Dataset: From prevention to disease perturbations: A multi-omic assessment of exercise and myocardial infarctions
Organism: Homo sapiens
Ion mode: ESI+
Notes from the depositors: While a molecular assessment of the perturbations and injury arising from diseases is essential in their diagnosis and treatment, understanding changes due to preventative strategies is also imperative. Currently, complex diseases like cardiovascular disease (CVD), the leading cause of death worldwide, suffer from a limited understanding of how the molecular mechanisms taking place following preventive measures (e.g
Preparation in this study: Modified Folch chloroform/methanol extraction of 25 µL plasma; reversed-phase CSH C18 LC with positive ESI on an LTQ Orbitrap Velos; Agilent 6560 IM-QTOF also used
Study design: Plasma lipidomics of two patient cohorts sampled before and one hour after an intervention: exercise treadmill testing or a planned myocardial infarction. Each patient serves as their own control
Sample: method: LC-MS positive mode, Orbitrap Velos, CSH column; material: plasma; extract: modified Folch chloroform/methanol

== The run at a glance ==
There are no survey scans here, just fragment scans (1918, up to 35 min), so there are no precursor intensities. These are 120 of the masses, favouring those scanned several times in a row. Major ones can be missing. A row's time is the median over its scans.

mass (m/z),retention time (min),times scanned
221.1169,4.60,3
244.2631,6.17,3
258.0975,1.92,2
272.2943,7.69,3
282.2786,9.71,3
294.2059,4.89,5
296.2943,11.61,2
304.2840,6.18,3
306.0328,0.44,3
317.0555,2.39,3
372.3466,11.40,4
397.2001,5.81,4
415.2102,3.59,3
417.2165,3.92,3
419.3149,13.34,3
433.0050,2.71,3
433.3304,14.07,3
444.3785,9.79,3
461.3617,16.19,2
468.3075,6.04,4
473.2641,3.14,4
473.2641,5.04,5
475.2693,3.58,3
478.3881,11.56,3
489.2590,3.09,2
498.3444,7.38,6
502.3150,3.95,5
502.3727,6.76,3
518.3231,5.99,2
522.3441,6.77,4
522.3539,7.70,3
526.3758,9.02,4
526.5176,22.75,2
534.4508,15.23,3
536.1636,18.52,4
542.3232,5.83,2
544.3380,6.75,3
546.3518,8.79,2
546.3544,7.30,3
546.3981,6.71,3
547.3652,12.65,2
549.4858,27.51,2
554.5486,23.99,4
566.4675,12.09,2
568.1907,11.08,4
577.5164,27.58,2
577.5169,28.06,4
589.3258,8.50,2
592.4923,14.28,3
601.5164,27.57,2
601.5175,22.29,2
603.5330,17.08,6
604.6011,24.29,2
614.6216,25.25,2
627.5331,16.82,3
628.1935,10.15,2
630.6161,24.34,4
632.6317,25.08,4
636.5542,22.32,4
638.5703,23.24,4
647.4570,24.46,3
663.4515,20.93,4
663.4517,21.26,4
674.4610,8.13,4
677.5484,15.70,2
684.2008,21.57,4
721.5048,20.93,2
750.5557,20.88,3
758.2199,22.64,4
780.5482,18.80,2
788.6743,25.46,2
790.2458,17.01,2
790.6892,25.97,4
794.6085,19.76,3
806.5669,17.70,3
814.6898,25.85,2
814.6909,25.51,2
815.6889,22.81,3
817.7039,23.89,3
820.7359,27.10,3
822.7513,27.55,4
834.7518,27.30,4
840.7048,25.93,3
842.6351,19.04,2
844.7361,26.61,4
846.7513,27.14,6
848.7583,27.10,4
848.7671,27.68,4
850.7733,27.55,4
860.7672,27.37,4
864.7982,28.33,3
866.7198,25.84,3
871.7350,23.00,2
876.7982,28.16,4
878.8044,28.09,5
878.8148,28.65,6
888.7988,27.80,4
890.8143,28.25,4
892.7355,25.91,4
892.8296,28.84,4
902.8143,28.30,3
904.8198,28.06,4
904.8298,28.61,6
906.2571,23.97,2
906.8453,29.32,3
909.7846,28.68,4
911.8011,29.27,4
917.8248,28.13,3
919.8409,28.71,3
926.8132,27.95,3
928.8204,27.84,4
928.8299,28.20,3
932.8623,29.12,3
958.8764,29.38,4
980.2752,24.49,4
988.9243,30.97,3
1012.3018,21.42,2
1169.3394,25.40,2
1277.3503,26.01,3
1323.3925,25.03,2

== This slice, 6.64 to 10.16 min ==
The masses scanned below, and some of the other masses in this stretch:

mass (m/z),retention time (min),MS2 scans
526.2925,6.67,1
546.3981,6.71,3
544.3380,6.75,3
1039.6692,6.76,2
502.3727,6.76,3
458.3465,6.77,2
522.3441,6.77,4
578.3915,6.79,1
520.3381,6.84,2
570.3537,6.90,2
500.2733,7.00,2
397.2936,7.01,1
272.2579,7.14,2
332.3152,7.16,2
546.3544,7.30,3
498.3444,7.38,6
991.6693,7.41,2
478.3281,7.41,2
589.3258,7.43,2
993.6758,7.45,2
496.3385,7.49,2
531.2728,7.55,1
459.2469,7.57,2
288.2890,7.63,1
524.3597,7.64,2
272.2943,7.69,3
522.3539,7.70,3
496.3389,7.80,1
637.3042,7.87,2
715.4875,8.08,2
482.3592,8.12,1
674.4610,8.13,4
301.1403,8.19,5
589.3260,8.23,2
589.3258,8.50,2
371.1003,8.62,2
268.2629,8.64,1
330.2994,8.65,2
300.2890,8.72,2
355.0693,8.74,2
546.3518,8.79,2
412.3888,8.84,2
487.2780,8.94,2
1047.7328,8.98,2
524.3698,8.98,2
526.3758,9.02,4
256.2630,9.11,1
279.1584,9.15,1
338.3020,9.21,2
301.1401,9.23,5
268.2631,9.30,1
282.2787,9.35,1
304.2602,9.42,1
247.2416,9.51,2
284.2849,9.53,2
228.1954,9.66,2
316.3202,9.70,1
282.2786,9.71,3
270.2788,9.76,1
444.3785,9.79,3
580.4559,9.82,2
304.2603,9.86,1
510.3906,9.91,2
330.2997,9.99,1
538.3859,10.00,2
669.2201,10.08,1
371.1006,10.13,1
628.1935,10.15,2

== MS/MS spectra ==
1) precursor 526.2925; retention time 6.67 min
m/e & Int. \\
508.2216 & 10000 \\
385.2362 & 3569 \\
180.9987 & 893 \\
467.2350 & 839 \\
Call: Best ion formula, uncertain: C27H45NO7P+. This scan alone may not settle the call.

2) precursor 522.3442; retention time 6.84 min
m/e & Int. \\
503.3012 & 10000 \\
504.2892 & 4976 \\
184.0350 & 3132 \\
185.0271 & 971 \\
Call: Best ion formula, uncertain: C26H51NO7P+. What was isolated is the M+2 isotope of that ion.

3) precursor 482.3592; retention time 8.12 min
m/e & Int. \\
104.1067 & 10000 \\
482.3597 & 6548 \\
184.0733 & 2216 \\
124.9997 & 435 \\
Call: Probably LPC O-16:0, C24H52NO6P, as [M+H]+. Confidence 0.84.
Assigned peaks:
104.1067 C5H14NO+
124.9997 C2H6O4P+
184.0733 C5H15NO4P+
482.3597 C24H53NO6P+ precursor

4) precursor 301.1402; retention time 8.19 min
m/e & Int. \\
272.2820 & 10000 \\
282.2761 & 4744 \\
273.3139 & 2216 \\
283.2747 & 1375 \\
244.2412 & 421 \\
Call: Composition C16H22NaO4+; not identified further. This ion alone may not settle the call. Much of the strong signal is not assigned to this ion.

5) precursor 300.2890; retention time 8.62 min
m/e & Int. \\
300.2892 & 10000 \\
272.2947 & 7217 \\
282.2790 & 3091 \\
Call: Ion C18H38NO2+, likely [M+H]+ of C18H37NO2; structure open. Confidence 0.77.
Assigned peaks:
272.2947 C17H38NO+ (loss of CO)
282.2790 C18H36NO+ (loss of H2O)
300.2892 C18H38NO2+ precursor

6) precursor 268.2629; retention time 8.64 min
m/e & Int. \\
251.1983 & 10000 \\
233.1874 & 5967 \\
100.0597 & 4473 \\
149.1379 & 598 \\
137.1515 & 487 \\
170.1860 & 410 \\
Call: Composition C17H34NO+; not identified further. This scan alone may not settle the call. Much of the strong signal is not assigned to this ion.

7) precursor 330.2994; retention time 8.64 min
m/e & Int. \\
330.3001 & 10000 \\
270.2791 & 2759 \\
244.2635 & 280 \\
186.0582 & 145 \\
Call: Composition C19H40NO3+; not identified further. Confidence 0.99.
Candidates, with the chance of each:
3-oxo-nonadecanoic acid, CCCCCCCCCCCCCCCCC(=O)CC(=O)O as [M+NH4]+ (0.11)
3-(3-dodecoxypropylamino)butanoic acid, CCCCCCCCCCCCOCCCNC(C)CC(=O)O as [M+H]+ (0.06)
none of these (0.83)
Assigned peaks:
244.2635 C15H34NO+ (loss of C4H6O2)
270.2791 C17H36NO+ (loss of C2H4O2)
330.3001 C19H40NO3+ precursor

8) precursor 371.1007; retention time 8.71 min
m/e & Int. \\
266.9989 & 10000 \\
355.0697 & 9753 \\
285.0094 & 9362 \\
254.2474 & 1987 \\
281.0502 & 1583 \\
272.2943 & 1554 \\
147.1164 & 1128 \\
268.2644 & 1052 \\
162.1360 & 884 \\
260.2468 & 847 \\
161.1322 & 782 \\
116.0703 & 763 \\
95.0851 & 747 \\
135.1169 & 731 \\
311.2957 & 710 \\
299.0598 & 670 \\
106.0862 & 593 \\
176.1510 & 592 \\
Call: By mass alone: 161.1322 C12H17+, 147.1164 C11H15+, 135.1169 C10H15+, 116.0703 C5H10NO2+, 106.0862 C4H12NO2+, 95.0851 C7H11+.

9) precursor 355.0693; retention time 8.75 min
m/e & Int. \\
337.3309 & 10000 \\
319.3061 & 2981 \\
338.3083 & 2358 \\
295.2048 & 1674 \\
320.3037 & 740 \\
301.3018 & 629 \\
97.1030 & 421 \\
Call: Likely siloxane background ion. This scan alone may not settle the call. Confidence 0.93.

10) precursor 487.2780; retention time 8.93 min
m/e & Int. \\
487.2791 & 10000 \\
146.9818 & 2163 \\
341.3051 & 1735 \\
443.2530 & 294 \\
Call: Ion C23H45NaO7P+, likely [M+Na]+ of C23H45O7P; structure open. Confidence 0.90. Class: Glycerophospholipids.
Candidates for C23H45O7P [M+Na]+, with the chance of each:
CCCCCCCCCCCCCCCCCC(=O)OCC(O)COP1(=O)OCCO1 (in silico) (0.19)
none of these (0.81)
Assigned peaks:
146.9818 C2H5NaO4P+
341.3051 C21H41O3+ (loss of C2H4NaO4P)
443.2530 C21H41NaO6P+ (loss of C2H4O)
487.2791 C23H45NaO7P+ precursor

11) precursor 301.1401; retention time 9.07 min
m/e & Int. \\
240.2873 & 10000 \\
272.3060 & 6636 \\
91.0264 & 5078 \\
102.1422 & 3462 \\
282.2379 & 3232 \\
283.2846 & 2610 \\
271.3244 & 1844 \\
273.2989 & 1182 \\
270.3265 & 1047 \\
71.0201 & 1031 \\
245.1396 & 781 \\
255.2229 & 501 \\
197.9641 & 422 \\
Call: Composition C16H22NaO4+; not identified further. This ion alone may not settle the call. Much of the strong signal is not assigned to this ion.

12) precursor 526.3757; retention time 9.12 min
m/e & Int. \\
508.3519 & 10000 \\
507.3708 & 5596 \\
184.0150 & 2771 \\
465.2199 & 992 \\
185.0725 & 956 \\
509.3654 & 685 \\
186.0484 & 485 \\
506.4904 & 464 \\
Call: Best ion formula, uncertain: C26H55NO7P+. Confidence 0.88. Class: Glycerophospholipids. What was isolated is the M+2 isotope of that ion.

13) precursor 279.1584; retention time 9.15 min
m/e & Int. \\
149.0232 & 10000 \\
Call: Ion C16H23O4+, likely [M+H]+ of C16H22O4; structure open. Confidence 0.99.
Assigned peaks:
149.0232 C8H5O3+ (loss of C8H18O)

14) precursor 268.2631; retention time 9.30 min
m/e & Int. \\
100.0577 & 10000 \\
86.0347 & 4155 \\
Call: Best ion formula, uncertain: C17H34NO+. This scan alone may not settle the call. Much of the strong signal is not assigned to this ion.

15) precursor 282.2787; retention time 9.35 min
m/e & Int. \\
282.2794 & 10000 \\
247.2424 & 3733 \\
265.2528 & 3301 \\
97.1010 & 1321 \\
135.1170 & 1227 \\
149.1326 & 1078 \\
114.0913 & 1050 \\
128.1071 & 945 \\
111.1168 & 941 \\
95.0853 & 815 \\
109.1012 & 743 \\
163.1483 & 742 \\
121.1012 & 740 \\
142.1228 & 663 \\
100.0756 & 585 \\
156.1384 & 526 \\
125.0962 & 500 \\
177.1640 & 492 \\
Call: FA 18:1 amide, C18H35NO, [M+H]+ (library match). The chain is known only by its carbons and double bonds.
Assigned peaks:
95.0853 C7H11+ (loss of C11H25NO)
97.1010 C7H13+ (loss of C11H23NO)
100.0756 C5H10NO+ (loss of C13H26)
109.1012 C8H13+ (loss of C10H23NO)
111.1168 C8H15+ (loss of C10H21NO)
114.0913 C6H12NO+ (loss of C12H24)
121.1012 C9H13+
125.0962 C8H13O+ (loss of C10H23N)
128.1071 C7H14NO+ (loss of C11H22)
135.1170 C10H15+
142.1228 C8H16NO+ (loss of C10H20)
149.1326 C11H17+
156.1384 C9H18NO+ (loss of C9H18)
247.2424 C18H31+ (loss of H2O + NH3)
265.2528 C18H33O+ (loss of NH3)
282.2794 C18H36NO+ precursor

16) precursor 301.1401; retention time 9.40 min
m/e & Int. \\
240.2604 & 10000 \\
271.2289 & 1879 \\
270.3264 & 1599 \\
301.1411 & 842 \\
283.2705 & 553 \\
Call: Composition C16H22NaO4+; not identified further. This scan alone may not settle the call. Much of the strong signal is not assigned to this ion.

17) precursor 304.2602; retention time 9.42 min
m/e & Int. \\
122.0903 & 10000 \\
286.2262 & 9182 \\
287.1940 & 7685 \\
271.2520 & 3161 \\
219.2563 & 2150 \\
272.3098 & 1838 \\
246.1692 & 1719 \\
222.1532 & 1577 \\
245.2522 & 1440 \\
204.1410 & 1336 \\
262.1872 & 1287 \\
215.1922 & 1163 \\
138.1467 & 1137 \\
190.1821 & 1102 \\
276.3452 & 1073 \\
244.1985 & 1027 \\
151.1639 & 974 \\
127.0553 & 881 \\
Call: Comes out with scan 15, and the two masses fit one molecule, C18H35NO, as [M+H]+ there and [M+Na]+ here. That would make the ion C18H35NNaO+.

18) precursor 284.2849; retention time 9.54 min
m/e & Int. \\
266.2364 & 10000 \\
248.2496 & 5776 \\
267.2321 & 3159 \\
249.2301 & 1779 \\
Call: Best ion formula, uncertain: C18H36NO+. What was isolated is the M+2 isotope of that ion.

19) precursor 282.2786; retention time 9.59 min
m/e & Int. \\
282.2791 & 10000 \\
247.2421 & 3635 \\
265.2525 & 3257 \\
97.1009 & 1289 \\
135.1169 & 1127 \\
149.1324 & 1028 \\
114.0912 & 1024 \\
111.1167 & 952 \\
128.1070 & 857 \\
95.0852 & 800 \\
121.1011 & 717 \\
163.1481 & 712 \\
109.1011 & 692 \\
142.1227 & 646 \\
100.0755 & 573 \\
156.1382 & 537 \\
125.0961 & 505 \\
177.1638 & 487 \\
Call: A weak lead: FA 18:1 amide, C18H35NO, [M+H]+. Confidence 0.61.
Assigned peaks:
95.0852 C7H11+ (loss of C11H25NO)
97.1009 C7H13+ (loss of C11H23NO)
100.0755 C5H10NO+ (loss of C13H26)
109.1011 C8H13+ (loss of C10H23NO)
111.1167 C8H15+ (loss of C10H21NO)
114.0912 C6H12NO+ (loss of C12H24)
121.1011 C9H13+
125.0961 C8H13O+ (loss of C10H23N)
128.1070 C7H14NO+ (loss of C11H22)
135.1169 C10H15+
142.1227 C8H16NO+ (loss of C10H20)
149.1324 C11H17+
156.1382 C9H18NO+ (loss of C9H18)
247.2421 C18H31+ (loss of H2O + NH3)
265.2525 C18H33O+ (loss of NH3)
282.2791 C18H36NO+ precursor

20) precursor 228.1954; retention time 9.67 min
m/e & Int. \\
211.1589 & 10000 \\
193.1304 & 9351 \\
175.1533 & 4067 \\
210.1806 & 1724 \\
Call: Best ion formula, uncertain: C13H26NO2+. This scan alone may not settle the call. Much of the strong signal is not assigned to this ion.

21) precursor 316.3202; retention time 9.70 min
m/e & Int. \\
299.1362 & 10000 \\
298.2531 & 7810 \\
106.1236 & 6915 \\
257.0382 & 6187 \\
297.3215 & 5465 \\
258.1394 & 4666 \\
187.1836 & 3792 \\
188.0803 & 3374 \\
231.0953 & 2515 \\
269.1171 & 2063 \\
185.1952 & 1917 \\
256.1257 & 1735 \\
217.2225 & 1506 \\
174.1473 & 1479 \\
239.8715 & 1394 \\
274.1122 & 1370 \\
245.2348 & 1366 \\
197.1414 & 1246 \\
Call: Best ion formula, uncertain: C19H42NO2+.

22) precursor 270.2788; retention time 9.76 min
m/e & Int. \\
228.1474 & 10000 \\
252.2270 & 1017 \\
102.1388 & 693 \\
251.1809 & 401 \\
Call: Best ion formula, uncertain: C17H36NO+. This scan alone may not settle the call. Much of the strong signal is not assigned to this ion.

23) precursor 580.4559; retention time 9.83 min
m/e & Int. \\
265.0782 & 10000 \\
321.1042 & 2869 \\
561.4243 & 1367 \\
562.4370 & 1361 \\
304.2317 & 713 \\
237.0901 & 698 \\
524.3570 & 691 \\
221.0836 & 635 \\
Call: Best ion formula, uncertain: C34H62NO6+. This scan alone may not settle the call. Much of the strong signal is not assigned to this ion.

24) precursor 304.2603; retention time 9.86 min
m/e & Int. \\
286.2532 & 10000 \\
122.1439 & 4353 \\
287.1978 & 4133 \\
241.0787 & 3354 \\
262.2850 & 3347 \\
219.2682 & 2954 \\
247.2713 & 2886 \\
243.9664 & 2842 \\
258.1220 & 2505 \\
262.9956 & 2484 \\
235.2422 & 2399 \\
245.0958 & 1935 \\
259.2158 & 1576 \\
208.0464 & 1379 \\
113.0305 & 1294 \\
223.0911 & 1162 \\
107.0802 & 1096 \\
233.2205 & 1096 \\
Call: Composition C18H35NNaO+; not identified further. This ion alone may not settle the call. Much of the strong signal is not assigned to this ion.

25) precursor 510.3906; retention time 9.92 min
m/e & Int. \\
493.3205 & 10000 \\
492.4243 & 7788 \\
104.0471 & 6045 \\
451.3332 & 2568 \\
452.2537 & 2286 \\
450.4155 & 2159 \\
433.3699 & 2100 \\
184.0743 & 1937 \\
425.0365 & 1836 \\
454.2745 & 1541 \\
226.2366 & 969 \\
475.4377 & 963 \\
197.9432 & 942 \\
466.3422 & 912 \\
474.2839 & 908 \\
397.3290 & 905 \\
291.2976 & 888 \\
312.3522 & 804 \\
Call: Best ion formula, uncertain: C26H57NO6P+. Much of the strong signal is not assigned to this ion.

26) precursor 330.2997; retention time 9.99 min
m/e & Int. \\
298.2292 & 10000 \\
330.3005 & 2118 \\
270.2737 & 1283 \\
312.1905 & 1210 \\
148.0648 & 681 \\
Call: Composition C19H40NO3+; not identified further. This scan alone may not settle the call. Much of the strong signal is not assigned to this ion.

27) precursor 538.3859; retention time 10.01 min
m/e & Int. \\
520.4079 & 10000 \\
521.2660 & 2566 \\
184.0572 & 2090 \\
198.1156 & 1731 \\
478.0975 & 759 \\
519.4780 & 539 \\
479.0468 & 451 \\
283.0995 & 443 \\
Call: Best ion formula, uncertain: C27H57NO7P+. Much of the strong signal is not assigned to this ion.

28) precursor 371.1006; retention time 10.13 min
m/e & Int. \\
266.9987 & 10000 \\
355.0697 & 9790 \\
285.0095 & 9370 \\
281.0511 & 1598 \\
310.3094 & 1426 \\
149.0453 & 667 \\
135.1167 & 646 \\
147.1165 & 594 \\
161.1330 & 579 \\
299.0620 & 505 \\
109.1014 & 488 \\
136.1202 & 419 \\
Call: By mass alone: 161.1330 C12H17+, 147.1165 C11H15+, 135.1167 C10H15+.

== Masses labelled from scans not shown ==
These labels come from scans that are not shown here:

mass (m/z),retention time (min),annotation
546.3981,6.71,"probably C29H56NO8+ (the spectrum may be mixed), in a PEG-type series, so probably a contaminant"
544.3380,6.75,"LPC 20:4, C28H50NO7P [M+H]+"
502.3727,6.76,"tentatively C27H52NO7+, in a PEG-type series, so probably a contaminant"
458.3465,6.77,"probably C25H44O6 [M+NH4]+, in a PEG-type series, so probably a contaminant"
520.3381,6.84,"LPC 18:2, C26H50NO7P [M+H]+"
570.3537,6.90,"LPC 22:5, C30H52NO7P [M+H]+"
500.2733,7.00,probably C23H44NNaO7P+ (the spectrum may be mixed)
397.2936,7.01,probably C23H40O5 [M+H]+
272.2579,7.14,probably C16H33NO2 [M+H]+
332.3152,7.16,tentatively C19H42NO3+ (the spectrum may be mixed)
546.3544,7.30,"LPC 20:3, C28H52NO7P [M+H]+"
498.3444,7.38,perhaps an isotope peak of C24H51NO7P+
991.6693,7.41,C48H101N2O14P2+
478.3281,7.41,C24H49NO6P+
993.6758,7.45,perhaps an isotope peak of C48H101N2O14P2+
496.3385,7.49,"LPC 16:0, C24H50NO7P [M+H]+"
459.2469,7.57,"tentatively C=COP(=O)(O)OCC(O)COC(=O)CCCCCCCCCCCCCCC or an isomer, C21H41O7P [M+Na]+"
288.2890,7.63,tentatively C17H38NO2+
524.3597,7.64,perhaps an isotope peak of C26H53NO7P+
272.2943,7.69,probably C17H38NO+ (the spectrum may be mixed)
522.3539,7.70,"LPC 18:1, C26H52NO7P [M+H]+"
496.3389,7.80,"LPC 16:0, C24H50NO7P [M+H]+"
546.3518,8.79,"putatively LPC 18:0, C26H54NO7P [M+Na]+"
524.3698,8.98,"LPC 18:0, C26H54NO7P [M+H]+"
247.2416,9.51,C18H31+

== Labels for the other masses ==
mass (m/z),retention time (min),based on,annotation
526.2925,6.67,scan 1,tentatively C27H45NO7P+
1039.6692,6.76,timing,probably [2M+H]+ of the molecule that gives 520.3381 (LPC 18:2)
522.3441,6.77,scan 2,perhaps an isotope peak of C26H51NO7P+
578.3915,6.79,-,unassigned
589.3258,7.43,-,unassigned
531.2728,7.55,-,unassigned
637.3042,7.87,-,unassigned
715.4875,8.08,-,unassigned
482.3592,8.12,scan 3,"likely LPC O-16:0, C24H52NO6P [M+H]+"
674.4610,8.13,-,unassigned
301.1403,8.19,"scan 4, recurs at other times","probably C16H22NaO4+ (the spectrum may be mixed) (perhaps background, or a peak's tail)"
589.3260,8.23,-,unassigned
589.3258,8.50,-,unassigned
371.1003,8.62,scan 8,unassigned
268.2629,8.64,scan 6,probably C17H34NO+ (the spectrum may be mixed)
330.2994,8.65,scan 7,C19H40NO3+
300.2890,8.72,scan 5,probably C18H37NO2 [M+H]+
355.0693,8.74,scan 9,probably a siloxane background ion
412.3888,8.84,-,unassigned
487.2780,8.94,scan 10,probably C23H45O7P [M+Na]+
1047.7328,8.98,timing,probably [2M+H]+ of the molecule that gives 524.3698 (LPC 18:0)
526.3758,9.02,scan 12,perhaps an isotope peak of C26H55NO7P+
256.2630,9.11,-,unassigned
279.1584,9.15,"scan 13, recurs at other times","probably C16H22O4 [M+H]+ (perhaps background, or a peak's tail)"
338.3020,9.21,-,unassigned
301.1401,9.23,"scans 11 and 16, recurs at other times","probably C16H22NaO4+ (the spectrum may be mixed) (perhaps background, or a peak's tail)"
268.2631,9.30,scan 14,tentatively C17H34NO+ (the spectrum may be mixed)
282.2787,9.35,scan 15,"putatively FA 18:1 amide, C18H35NO [M+H]+, usually a lab contaminant"
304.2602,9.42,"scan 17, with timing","probably [M+Na]+ of the molecule that gives 282.2787 (putatively FA 18:1 amide), usually a lab contaminant"
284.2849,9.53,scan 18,perhaps an isotope peak of C18H36NO+
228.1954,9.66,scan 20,tentatively C13H26NO2+ (the spectrum may be mixed)
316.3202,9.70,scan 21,tentatively C19H42NO2+
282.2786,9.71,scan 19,"tentatively FA 18:1 amide, C18H35NO [M+H]+, usually a lab contaminant"
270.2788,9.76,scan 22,tentatively C17H36NO+ (the spectrum may be mixed)
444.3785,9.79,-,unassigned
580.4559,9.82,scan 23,tentatively C34H62NO6+ (the spectrum may be mixed)
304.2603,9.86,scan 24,probably C18H35NNaO+ (the spectrum may be mixed)
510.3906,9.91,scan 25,tentatively C26H57NO6P+ (the spectrum may be mixed)
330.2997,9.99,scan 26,probably C19H40NO3+ (the spectrum may be mixed)
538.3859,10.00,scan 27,tentatively C27H57NO7P+ (the spectrum may be mixed)
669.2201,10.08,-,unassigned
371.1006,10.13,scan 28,unassigned
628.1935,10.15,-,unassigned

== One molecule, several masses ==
- At 6.84 min, 2 masses probably come from one molecule, LPC 18:2 (C26H50NO7P): 520.3381 [M+H]+ and 1039.6692 [2M+H]+.
- At 8.98 min, 2 masses probably come from one molecule, LPC 18:0 (C26H54NO7P): 524.3698 [M+H]+ and 1047.7328 [2M+H]+.
- At 9.35 min, 2 masses probably come from one molecule, putatively FA 18:1 amide (C18H35NO), usually a lab contaminant: 282.2787 [M+H]+ and 304.2602 [M+Na]+.